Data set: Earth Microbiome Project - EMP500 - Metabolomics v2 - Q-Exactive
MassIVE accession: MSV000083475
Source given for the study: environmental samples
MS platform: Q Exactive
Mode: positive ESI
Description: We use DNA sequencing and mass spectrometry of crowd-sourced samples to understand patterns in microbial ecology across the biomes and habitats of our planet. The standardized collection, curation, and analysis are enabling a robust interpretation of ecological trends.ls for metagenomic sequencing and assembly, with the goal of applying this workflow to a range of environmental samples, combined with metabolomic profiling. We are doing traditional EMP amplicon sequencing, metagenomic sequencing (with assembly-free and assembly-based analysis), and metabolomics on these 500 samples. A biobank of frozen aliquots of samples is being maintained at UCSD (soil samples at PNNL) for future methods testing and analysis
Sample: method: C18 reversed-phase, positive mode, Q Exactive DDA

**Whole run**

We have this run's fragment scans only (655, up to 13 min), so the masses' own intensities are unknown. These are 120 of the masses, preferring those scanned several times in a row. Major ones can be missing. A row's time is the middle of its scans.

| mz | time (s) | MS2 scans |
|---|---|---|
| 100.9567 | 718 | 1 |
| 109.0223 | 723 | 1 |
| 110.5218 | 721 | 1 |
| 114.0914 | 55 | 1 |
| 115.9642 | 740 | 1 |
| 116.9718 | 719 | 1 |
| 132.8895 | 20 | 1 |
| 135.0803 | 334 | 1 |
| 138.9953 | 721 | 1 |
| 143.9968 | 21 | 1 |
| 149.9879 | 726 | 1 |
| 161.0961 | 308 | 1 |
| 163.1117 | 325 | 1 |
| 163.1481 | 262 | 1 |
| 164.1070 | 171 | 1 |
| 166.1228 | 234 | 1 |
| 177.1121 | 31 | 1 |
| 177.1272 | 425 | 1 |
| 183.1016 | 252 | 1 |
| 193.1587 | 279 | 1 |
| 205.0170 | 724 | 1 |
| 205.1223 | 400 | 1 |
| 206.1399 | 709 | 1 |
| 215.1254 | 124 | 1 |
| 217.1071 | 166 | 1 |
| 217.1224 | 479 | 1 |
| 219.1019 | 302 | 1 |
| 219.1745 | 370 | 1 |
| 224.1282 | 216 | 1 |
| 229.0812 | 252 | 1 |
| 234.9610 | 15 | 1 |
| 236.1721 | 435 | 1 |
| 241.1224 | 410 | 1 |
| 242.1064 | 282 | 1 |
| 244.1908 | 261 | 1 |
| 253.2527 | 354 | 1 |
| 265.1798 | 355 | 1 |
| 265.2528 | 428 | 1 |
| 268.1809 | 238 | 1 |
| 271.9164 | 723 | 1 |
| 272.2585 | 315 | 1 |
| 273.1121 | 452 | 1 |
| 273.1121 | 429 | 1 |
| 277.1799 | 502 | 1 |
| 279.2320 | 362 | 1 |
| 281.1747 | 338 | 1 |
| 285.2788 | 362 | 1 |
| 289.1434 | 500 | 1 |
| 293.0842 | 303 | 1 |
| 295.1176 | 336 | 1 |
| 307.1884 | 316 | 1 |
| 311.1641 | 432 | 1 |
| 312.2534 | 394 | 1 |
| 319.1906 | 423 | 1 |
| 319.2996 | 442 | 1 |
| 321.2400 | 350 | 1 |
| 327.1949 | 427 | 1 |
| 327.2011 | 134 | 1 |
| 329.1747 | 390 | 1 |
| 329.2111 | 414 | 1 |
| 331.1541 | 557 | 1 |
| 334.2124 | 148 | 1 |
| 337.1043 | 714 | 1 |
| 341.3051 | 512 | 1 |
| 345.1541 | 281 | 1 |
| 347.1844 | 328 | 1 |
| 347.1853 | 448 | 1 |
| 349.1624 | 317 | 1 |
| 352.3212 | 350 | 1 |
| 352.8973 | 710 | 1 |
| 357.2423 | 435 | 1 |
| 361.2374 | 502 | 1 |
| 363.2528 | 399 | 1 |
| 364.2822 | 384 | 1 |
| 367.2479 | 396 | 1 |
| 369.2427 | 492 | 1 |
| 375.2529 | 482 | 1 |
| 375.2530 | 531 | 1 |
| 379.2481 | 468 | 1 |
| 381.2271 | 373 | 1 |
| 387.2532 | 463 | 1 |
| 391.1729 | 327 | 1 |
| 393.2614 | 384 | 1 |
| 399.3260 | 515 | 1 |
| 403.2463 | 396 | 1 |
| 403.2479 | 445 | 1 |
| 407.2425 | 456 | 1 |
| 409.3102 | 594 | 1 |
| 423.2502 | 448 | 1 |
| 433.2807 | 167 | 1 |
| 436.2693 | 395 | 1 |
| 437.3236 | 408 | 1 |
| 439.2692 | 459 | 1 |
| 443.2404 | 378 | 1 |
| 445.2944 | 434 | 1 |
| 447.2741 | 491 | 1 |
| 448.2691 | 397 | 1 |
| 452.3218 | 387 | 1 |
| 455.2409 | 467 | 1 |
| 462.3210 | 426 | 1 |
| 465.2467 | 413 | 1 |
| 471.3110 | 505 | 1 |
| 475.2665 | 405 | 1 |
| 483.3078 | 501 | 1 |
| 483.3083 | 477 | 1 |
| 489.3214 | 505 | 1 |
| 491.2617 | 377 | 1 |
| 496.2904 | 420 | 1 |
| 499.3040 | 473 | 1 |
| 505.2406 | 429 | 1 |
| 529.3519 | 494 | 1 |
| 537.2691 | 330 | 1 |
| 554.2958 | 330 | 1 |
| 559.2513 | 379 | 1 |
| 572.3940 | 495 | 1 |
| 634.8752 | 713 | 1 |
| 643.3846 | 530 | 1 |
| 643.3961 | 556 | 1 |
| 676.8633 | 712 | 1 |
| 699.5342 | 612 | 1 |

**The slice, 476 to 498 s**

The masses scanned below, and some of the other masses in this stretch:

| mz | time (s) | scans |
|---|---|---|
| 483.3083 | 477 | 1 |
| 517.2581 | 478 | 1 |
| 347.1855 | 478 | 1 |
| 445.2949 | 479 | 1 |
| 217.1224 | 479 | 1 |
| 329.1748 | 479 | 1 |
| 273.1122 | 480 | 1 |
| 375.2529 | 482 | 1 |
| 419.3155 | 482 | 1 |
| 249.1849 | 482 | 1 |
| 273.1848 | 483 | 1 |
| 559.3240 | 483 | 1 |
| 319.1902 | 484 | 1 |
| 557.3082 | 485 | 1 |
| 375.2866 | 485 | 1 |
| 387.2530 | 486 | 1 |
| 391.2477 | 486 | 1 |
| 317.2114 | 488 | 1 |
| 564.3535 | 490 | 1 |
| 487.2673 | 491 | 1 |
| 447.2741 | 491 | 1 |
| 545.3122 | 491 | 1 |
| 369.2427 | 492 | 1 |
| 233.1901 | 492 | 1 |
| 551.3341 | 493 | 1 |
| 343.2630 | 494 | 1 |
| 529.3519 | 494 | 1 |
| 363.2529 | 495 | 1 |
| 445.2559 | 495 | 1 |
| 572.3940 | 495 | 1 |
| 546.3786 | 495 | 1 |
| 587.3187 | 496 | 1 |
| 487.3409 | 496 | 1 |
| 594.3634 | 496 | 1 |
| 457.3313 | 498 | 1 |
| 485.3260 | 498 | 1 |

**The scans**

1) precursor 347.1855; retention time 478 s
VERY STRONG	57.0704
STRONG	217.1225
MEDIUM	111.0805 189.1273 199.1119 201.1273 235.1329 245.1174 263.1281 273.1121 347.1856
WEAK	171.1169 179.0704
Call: The ion is C20H27O5+.
Peaks:
- 347.1856 precursor
- 273.1121 C16H17O4+
- 263.1281 C15H19O4+
- 245.1174 C15H17O3+
- 235.1329 C14H19O3+
- 217.1225 C14H17O2+
- 201.1273 C14H17O+
- 199.1119 C14H15O+
- 189.1273 C13H17O+
- 111.0805 C7H11O+
- 57.0704 C4H9+

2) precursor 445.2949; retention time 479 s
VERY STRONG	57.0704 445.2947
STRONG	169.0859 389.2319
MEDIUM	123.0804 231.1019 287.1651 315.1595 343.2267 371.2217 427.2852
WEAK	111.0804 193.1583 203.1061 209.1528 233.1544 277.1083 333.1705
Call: The ion is C27H41O5+.
Peaks:
- 445.2947 precursor
- 427.2852 C27H39O4+
- 389.2319 C23H33O5+
- 371.2217 C23H31O4+
- 343.2267 C22H31O3+
- 333.1705 C19H25O5+
- 315.1595 C19H23O4+
- 287.1651 C18H23O3+
- 233.1544 C15H21O2+
- 231.1019 C14H15O3+
- 209.1528 C13H21O2+
- 203.1061 C13H15O2+
- 193.1583 C13H21O+
- 169.0859 C9H13O3+
- 123.0804 C8H11O+
- 111.0804 C7H11O+
- 57.0704 C4H9+

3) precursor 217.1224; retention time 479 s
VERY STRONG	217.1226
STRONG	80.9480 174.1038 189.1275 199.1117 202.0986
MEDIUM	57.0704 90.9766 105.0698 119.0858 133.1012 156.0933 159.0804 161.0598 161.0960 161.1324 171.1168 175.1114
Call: The ion is C14H17O2+.
Peaks:
- 217.1226 precursor
- 202.0986 C13H14O2+•
- 199.1117 C14H15O+
- 189.1275 C13H17O+
- 175.1114 C12H15O+
- 174.1038 C12H14O+•
- 171.1168 C13H15+
- 161.1324 C12H17+
- 161.0960 C11H13O+
- 161.0598 C10H9O2+
- 159.0804 C11H11O+
- 156.0933 C12H12+•
- 133.1012 C10H13+
- 119.0858 C9H11+
- 105.0698 C8H9+
- 57.0704 C4H9+

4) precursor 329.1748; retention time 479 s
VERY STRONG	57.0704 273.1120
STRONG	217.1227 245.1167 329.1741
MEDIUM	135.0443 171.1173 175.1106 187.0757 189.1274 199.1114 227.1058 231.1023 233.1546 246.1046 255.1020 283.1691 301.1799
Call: The ion is C20H25O4+.
Peaks:
- 329.1741 precursor
- 301.1799 C19H25O3+
- 283.1691 C19H23O2+
- 273.1120 C16H17O4+
- 255.1020 C16H15O3+
- 245.1167 C15H17O3+
- 233.1546 C15H21O2+
- 231.1023 C14H15O3+
- 227.1058 C15H15O2+
- 217.1227 C14H17O2+
- 199.1114 C14H15O+
- 189.1274 C13H17O+
- 187.0757 C12H11O2+
- 171.1173 C13H15+
- 135.0443 C8H7O2+
- 57.0704 C4H9+

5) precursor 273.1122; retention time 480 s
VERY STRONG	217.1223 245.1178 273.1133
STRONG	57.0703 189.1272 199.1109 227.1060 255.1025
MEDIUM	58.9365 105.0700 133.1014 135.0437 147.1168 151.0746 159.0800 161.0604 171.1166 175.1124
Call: The ion is C16H17O4+.
Peaks:
- 273.1133 precursor
- 255.1025 C16H15O3+
- 245.1178 C15H17O3+
- 227.1060 C15H15O2+
- 217.1223 C14H17O2+
- 199.1109 C14H15O+
- 189.1272 C13H17O+
- 175.1124 C12H15O+
- 171.1166 C13H15+
- 161.0604 C10H9O2+
- 159.0800 C11H11O+
- 151.0746 C9H11O2+
- 135.0437 C8H7O2+
- 133.1014 C10H13+
- 105.0700 C8H9+
- 57.0703 C4H9+

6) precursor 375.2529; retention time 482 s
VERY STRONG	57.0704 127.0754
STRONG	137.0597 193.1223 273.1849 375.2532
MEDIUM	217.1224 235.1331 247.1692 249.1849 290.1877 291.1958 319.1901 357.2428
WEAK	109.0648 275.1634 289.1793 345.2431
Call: The ion is C23H35O4+.
Peaks:
- 375.2532 precursor
- 357.2428 C23H33O3+
- 319.1901 C19H27O4+
- 291.1958 C18H27O3+
- 273.1849 C18H25O2+
- 249.1849 C16H25O2+
- 247.1692 C16H23O2+
- 235.1331 C14H19O3+
- 217.1224 C14H17O2+
- 193.1223 C12H17O2+
- 137.0597 C8H9O2+
- 127.0754 C7H11O2+
- 57.0704 C4H9+

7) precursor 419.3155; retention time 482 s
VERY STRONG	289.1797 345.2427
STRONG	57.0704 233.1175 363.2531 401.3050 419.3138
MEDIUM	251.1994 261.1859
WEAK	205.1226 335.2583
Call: The ion is C26H43O4+.
Peaks:
- 419.3138 precursor
- 401.3050 C26H41O3+
- 363.2531 C22H35O4+
- 345.2427 C22H33O3+
- 289.1797 C18H25O3+
- 261.1859 C17H25O2+
- 233.1175 C14H17O3+
- 57.0704 C4H9+

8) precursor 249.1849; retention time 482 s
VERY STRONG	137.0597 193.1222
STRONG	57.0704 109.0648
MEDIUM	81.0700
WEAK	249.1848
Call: The ion is C16H25O2+.
Peaks:
- 249.1848 precursor
- 193.1222 C12H17O2+
- 137.0597 C8H9O2+
- 109.0648 C7H9O+
- 81.0700 C6H9+
- 57.0704 C4H9+

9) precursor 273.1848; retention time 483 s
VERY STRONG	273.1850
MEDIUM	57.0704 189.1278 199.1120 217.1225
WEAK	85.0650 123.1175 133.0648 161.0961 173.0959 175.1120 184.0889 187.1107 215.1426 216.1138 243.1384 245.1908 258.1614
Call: The ion is C18H25O2+.
Peaks:
- 273.1850 precursor
- 258.1614 C17H22O2+•
- 245.1908 C17H25O+
- 243.1384 C16H19O2+
- 217.1225 C14H17O2+
- 215.1426 C15H19O+
- 199.1120 C14H15O+
- 189.1278 C13H17O+
- 175.1120 C12H15O+
- 173.0959 C12H13O+
- 161.0961 C11H13O+
- 133.0648 C9H9O+
- 123.1175 C9H15+
- 85.0650 C5H9O+
- 57.0704 C4H9+

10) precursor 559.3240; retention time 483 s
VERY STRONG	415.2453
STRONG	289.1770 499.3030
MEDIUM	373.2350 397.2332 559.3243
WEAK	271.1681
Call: Ion C30H48NaO8+, likely [M+Na]+ of C30H48O8; structure open.
Peaks:
- 559.3243 precursor
- 499.3030 C28H44NaO6+
- 415.2453 C23H36NaO5+
- 373.2350 C21H34NaO4+
- 289.1770 C16H26NaO3+

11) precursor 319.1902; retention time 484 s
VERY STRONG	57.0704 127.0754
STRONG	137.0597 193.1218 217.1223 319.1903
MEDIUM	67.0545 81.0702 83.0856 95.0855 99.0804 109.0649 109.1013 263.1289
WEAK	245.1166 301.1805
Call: The ion is C19H27O4+.
Peaks:
- 319.1903 precursor
- 217.1223 C14H17O2+
- 193.1218 C12H17O2+
- 137.0597 C8H9O2+
- 127.0754 C7H11O2+
- 109.1013 C8H13+
- 109.0649 C7H9O+
- 99.0804 C6H11O+
- 95.0855 C7H11+
- 83.0856 C6H11+
- 81.0702 C6H9+
- 67.0545 C5H7+
- 57.0704 C4H9+

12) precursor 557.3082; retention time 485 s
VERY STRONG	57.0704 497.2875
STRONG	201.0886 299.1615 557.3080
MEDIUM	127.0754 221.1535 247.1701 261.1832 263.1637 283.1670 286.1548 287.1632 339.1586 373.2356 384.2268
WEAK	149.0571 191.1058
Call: Ion formula probably C30H46NaO8+.
Peaks:
- 557.3080 precursor
- 497.2875 C28H42NaO6+
- 384.2268 C22H33NaO4+•
- 373.2356 C21H34NaO4+
- 299.1615 C17H24NaO3+
- 283.1670 C17H24NaO2+
- 263.1637 C16H23O3+
- 261.1832 C15H26NaO2+
- 247.1701 C16H23O2+
- 221.1535 C14H21O2+
- 201.0886 C11H14NaO2+
- 127.0754 C7H11O2+
- 57.0704 C4H9+

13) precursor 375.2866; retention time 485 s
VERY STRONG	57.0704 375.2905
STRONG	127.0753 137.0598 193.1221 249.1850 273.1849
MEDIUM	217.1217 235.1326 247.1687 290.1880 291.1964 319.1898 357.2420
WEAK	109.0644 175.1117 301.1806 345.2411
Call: Fragments with one fitting formula: 137.0598 C8H9O2+, 127.0753 C7H11O2+, 57.0704 C4H9+. Formula candidates: C22H40NaO3+ 0.09. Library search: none.

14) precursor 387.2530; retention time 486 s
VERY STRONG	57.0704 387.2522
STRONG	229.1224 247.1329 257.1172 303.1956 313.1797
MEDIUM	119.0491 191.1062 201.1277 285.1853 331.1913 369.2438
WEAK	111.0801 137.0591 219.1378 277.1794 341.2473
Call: The ion is C24H35O4+.
Peaks:
- 387.2522 precursor
- 369.2438 C24H33O3+
- 331.1913 C20H27O4+
- 313.1797 C20H25O3+
- 303.1956 C19H27O3+
- 285.1853 C19H25O2+
- 257.1172 C16H17O3+
- 247.1329 C15H19O3+
- 229.1224 C15H17O2+
- 201.1277 C14H17O+
- 191.1062 C12H15O2+
- 119.0491 C8H7O+
- 57.0704 C4H9+

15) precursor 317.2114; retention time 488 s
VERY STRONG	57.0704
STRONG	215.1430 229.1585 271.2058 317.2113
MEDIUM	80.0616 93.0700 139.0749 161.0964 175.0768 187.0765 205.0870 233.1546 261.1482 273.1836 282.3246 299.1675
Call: The ion is C20H29O3+.
Peaks:
- 317.2113 precursor
- 271.2058 C19H27O+
- 261.1482 C16H21O3+
- 233.1546 C15H21O2+
- 229.1585 C16H21O+
- 215.1430 C15H19O+
- 161.0964 C11H13O+
- 139.0749 C8H11O2+
- 93.0700 C7H9+
- 57.0704 C4H9+

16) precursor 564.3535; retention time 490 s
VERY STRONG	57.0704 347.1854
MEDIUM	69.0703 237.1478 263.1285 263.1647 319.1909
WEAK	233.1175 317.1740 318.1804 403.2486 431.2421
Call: The ion is C31H50NO8+.
Peaks:
- 347.1854 C20H27O5+
- 319.1909 C19H27O4+
- 263.1647 C16H23O3+
- 263.1285 C15H19O4+
- 237.1478 C14H21O3+
- 69.0703 C5H9+
- 57.0704 C4H9+

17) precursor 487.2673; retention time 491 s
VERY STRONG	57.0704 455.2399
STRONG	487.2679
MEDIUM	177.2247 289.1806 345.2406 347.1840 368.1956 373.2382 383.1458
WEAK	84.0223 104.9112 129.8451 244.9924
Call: Ion formula probably C26H40NaO7+.
Peaks:
- 487.2679 precursor
- 455.2399 C25H36NaO6+
- 373.2382 C23H33O4+
- 347.1840 C18H28NaO5+
- 345.2406 C20H34NaO3+
- 289.1806 C18H25O3+
- 57.0704 C4H9+

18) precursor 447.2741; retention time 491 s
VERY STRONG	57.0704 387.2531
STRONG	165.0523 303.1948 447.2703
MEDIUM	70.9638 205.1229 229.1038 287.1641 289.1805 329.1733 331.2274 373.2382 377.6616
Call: Ion formula probably C26H39O6+.
Peaks:
- 447.2703 precursor
- 387.2531 C24H35O4+
- 373.2382 C23H33O4+
- 331.2274 C21H31O3+
- 303.1948 C19H27O3+
- 289.1805 C18H25O3+
- 287.1641 C18H23O3+
- 205.1229 C13H17O2+
- 57.0704 C4H9+

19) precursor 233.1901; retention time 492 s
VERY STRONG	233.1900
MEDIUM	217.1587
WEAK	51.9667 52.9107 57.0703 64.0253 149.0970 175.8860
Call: The ion is C16H25O+.
Peaks:
- 233.1900 precursor
- 217.1587 C15H21O+
- 149.0970 C10H13O+
- 57.0703 C4H9+

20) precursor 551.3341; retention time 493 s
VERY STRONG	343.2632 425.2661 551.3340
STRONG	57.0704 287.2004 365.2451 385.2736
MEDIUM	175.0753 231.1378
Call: Ion C32H48NaO6+, likely [M+Na]+ of C32H48O6; structure open.
Peaks:
- 551.3340 precursor
- 425.2661 C25H38NaO4+
- 385.2736 C25H37O3+
- 365.2451 C23H34NaO2+
- 343.2632 C23H35O2+
- 287.2004 C19H27O2+
- 231.1378 C15H19O2+
- 175.0753 C11H11O2+
- 57.0704 C4H9+

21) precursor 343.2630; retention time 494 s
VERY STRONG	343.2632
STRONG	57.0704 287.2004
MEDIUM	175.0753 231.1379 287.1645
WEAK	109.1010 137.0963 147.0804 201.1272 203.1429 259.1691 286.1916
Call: Ion C23H35O2+, likely [M+H]+ of C23H34O2; structure open.
Peaks:
- 343.2632 precursor
- 287.2004 C19H27O2+
- 259.1691 C17H23O2+
- 231.1379 C15H19O2+
- 175.0753 C11H11O2+
- 147.0804 C10H11O+
- 109.1010 C8H13+
- 57.0704 C4H9+

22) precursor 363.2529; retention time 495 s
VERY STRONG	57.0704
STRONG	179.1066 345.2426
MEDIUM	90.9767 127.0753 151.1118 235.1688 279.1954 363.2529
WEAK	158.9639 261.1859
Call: The ion is C22H35O4+.
Peaks:
- 363.2529 precursor
- 345.2426 C22H33O3+
- 279.1954 C17H27O3+
- 235.1688 C15H23O2+
- 179.1066 C11H15O2+
- 151.1118 C10H15O+
- 127.0753 C7H11O2+
- 57.0704 C4H9+

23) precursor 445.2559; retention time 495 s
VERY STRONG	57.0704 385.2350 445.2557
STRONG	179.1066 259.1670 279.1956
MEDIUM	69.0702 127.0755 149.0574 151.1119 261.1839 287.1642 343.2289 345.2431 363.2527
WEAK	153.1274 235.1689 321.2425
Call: Ion C24H38NaO6+, likely [M+Na]+ of C24H38O6; structure open.
Peaks:
- 445.2557 precursor
- 385.2350 C22H34NaO4+
- 363.2527 C22H35O4+
- 345.2431 C22H33O3+
- 287.1642 C18H23O3+
- 279.1956 C17H27O3+
- 259.1670 C15H24NaO2+
- 179.1066 C11H15O2+
- 151.1119 C10H15O+
- 149.0574 C7H10NaO2+
- 127.0755 C7H11O2+
- 69.0702 C5H9+
- 57.0704 C4H9+

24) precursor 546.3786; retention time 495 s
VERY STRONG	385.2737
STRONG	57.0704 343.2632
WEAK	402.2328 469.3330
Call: Elutes with scan 20, and the two masses fit one molecule, C32H48O6, as [M+Na]+ there and [M+NH4]+ here. The ion is then C32H52NO6+.
Peaks:
- 385.2737 C25H37O3+
- 343.2632 C23H35O2+
- 57.0704 C4H9+

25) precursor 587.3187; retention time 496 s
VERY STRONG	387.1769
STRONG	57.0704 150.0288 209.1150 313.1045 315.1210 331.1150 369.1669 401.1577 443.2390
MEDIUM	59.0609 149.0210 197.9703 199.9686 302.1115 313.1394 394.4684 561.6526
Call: Ion C31H48NaO9+, likely [M+Na]+ of C31H48O9; structure open. A better scan would help confirm this.
Peaks:
- 443.2390 C24H36NaO6+
- 401.1577 C20H26NaO7+
- 387.1769 C20H28NaO6+
- 369.1669 C20H26NaO5+
- 331.1150 C16H20NaO6+
- 315.1210 C16H20NaO5+
- 313.1045 C16H18NaO5+
- 302.1115 C15H19NaO5+•
- 209.1150 C10H18NaO3+
- 149.0210 C6H6NaO3+
- 57.0704 C4H9+

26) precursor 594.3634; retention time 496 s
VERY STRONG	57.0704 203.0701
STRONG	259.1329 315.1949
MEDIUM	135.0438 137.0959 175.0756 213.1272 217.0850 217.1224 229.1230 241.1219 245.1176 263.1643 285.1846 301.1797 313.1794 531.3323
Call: Ion formula probably C32H52NO9+.
Peaks:
- 531.3323 C31H47O7+
- 315.1949 C20H27O3+
- 313.1794 C20H25O3+
- 301.1797 C19H25O3+
- 285.1846 C19H25O2+
- 263.1643 C16H23O3+
- 259.1329 C16H19O3+
- 245.1176 C15H17O3+
- 241.1219 C16H17O2+
- 229.1230 C15H17O2+
- 217.1224 C14H17O2+
- 217.0850 C13H13O3+
- 213.1272 C15H17O+
- 203.0701 C12H11O3+
- 175.0756 C11H11O2+
- 137.0959 C9H13O+
- 135.0438 C8H7O2+
- 57.0704 C4H9+

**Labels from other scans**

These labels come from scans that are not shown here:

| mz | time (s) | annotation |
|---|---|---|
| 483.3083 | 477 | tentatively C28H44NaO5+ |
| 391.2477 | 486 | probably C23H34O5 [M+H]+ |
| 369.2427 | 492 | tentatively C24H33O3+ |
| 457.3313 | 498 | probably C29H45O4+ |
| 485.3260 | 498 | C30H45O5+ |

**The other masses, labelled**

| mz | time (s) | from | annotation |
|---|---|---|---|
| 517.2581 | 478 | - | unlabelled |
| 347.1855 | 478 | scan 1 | C20H27O5+ |
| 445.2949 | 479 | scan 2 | C27H41O5+ |
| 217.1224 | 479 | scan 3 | C14H17O2+ |
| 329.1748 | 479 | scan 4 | C20H25O4+ |
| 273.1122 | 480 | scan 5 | C16H17O4+ |
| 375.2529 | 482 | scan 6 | C23H35O4+ |
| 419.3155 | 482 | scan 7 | C26H43O4+ |
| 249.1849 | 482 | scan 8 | C16H25O2+ |
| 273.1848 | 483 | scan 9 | C18H25O2+ |
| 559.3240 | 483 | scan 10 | probably C30H48O8 [M+Na]+ |
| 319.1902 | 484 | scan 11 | C19H27O4+ |
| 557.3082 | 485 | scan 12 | tentatively C30H46NaO8+ |
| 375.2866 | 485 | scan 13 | unlabelled |
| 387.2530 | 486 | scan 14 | C24H35O4+ |
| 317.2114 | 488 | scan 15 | C20H29O3+ |
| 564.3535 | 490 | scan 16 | C31H50NO8+ |
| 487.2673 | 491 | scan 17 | tentatively C26H40NaO7+ |
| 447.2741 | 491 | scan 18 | tentatively C26H39O6+ |
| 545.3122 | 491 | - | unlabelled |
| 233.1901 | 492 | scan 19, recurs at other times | C16H25O+ (perhaps background, or a peak's tail) |
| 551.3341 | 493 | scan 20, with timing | probably [M+Na]+ of the molecule that gives 546.3786 (C32H48O6) |
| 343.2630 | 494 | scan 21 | probably C23H34O2 [M+H]+ |
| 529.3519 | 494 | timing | probably [M+H]+ of the molecule that gives 546.3786 (C32H48O6) |
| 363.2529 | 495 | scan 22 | C22H35O4+ |
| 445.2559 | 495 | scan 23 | probably C24H38O6 [M+Na]+ |
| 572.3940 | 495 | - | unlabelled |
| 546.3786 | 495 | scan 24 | probably C32H48O6 [M+NH4]+ |
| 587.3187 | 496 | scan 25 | probably C31H48O9 [M+Na]+ |
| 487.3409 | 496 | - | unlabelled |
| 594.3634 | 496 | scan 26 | tentatively C32H52NO9+ |

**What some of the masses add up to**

- At 495 s, 3 masses probably come from one molecule, C32H48O6: 546.3786 [M+NH4]+, 529.3519 [M+H]+ and 551.3341 [M+Na]+.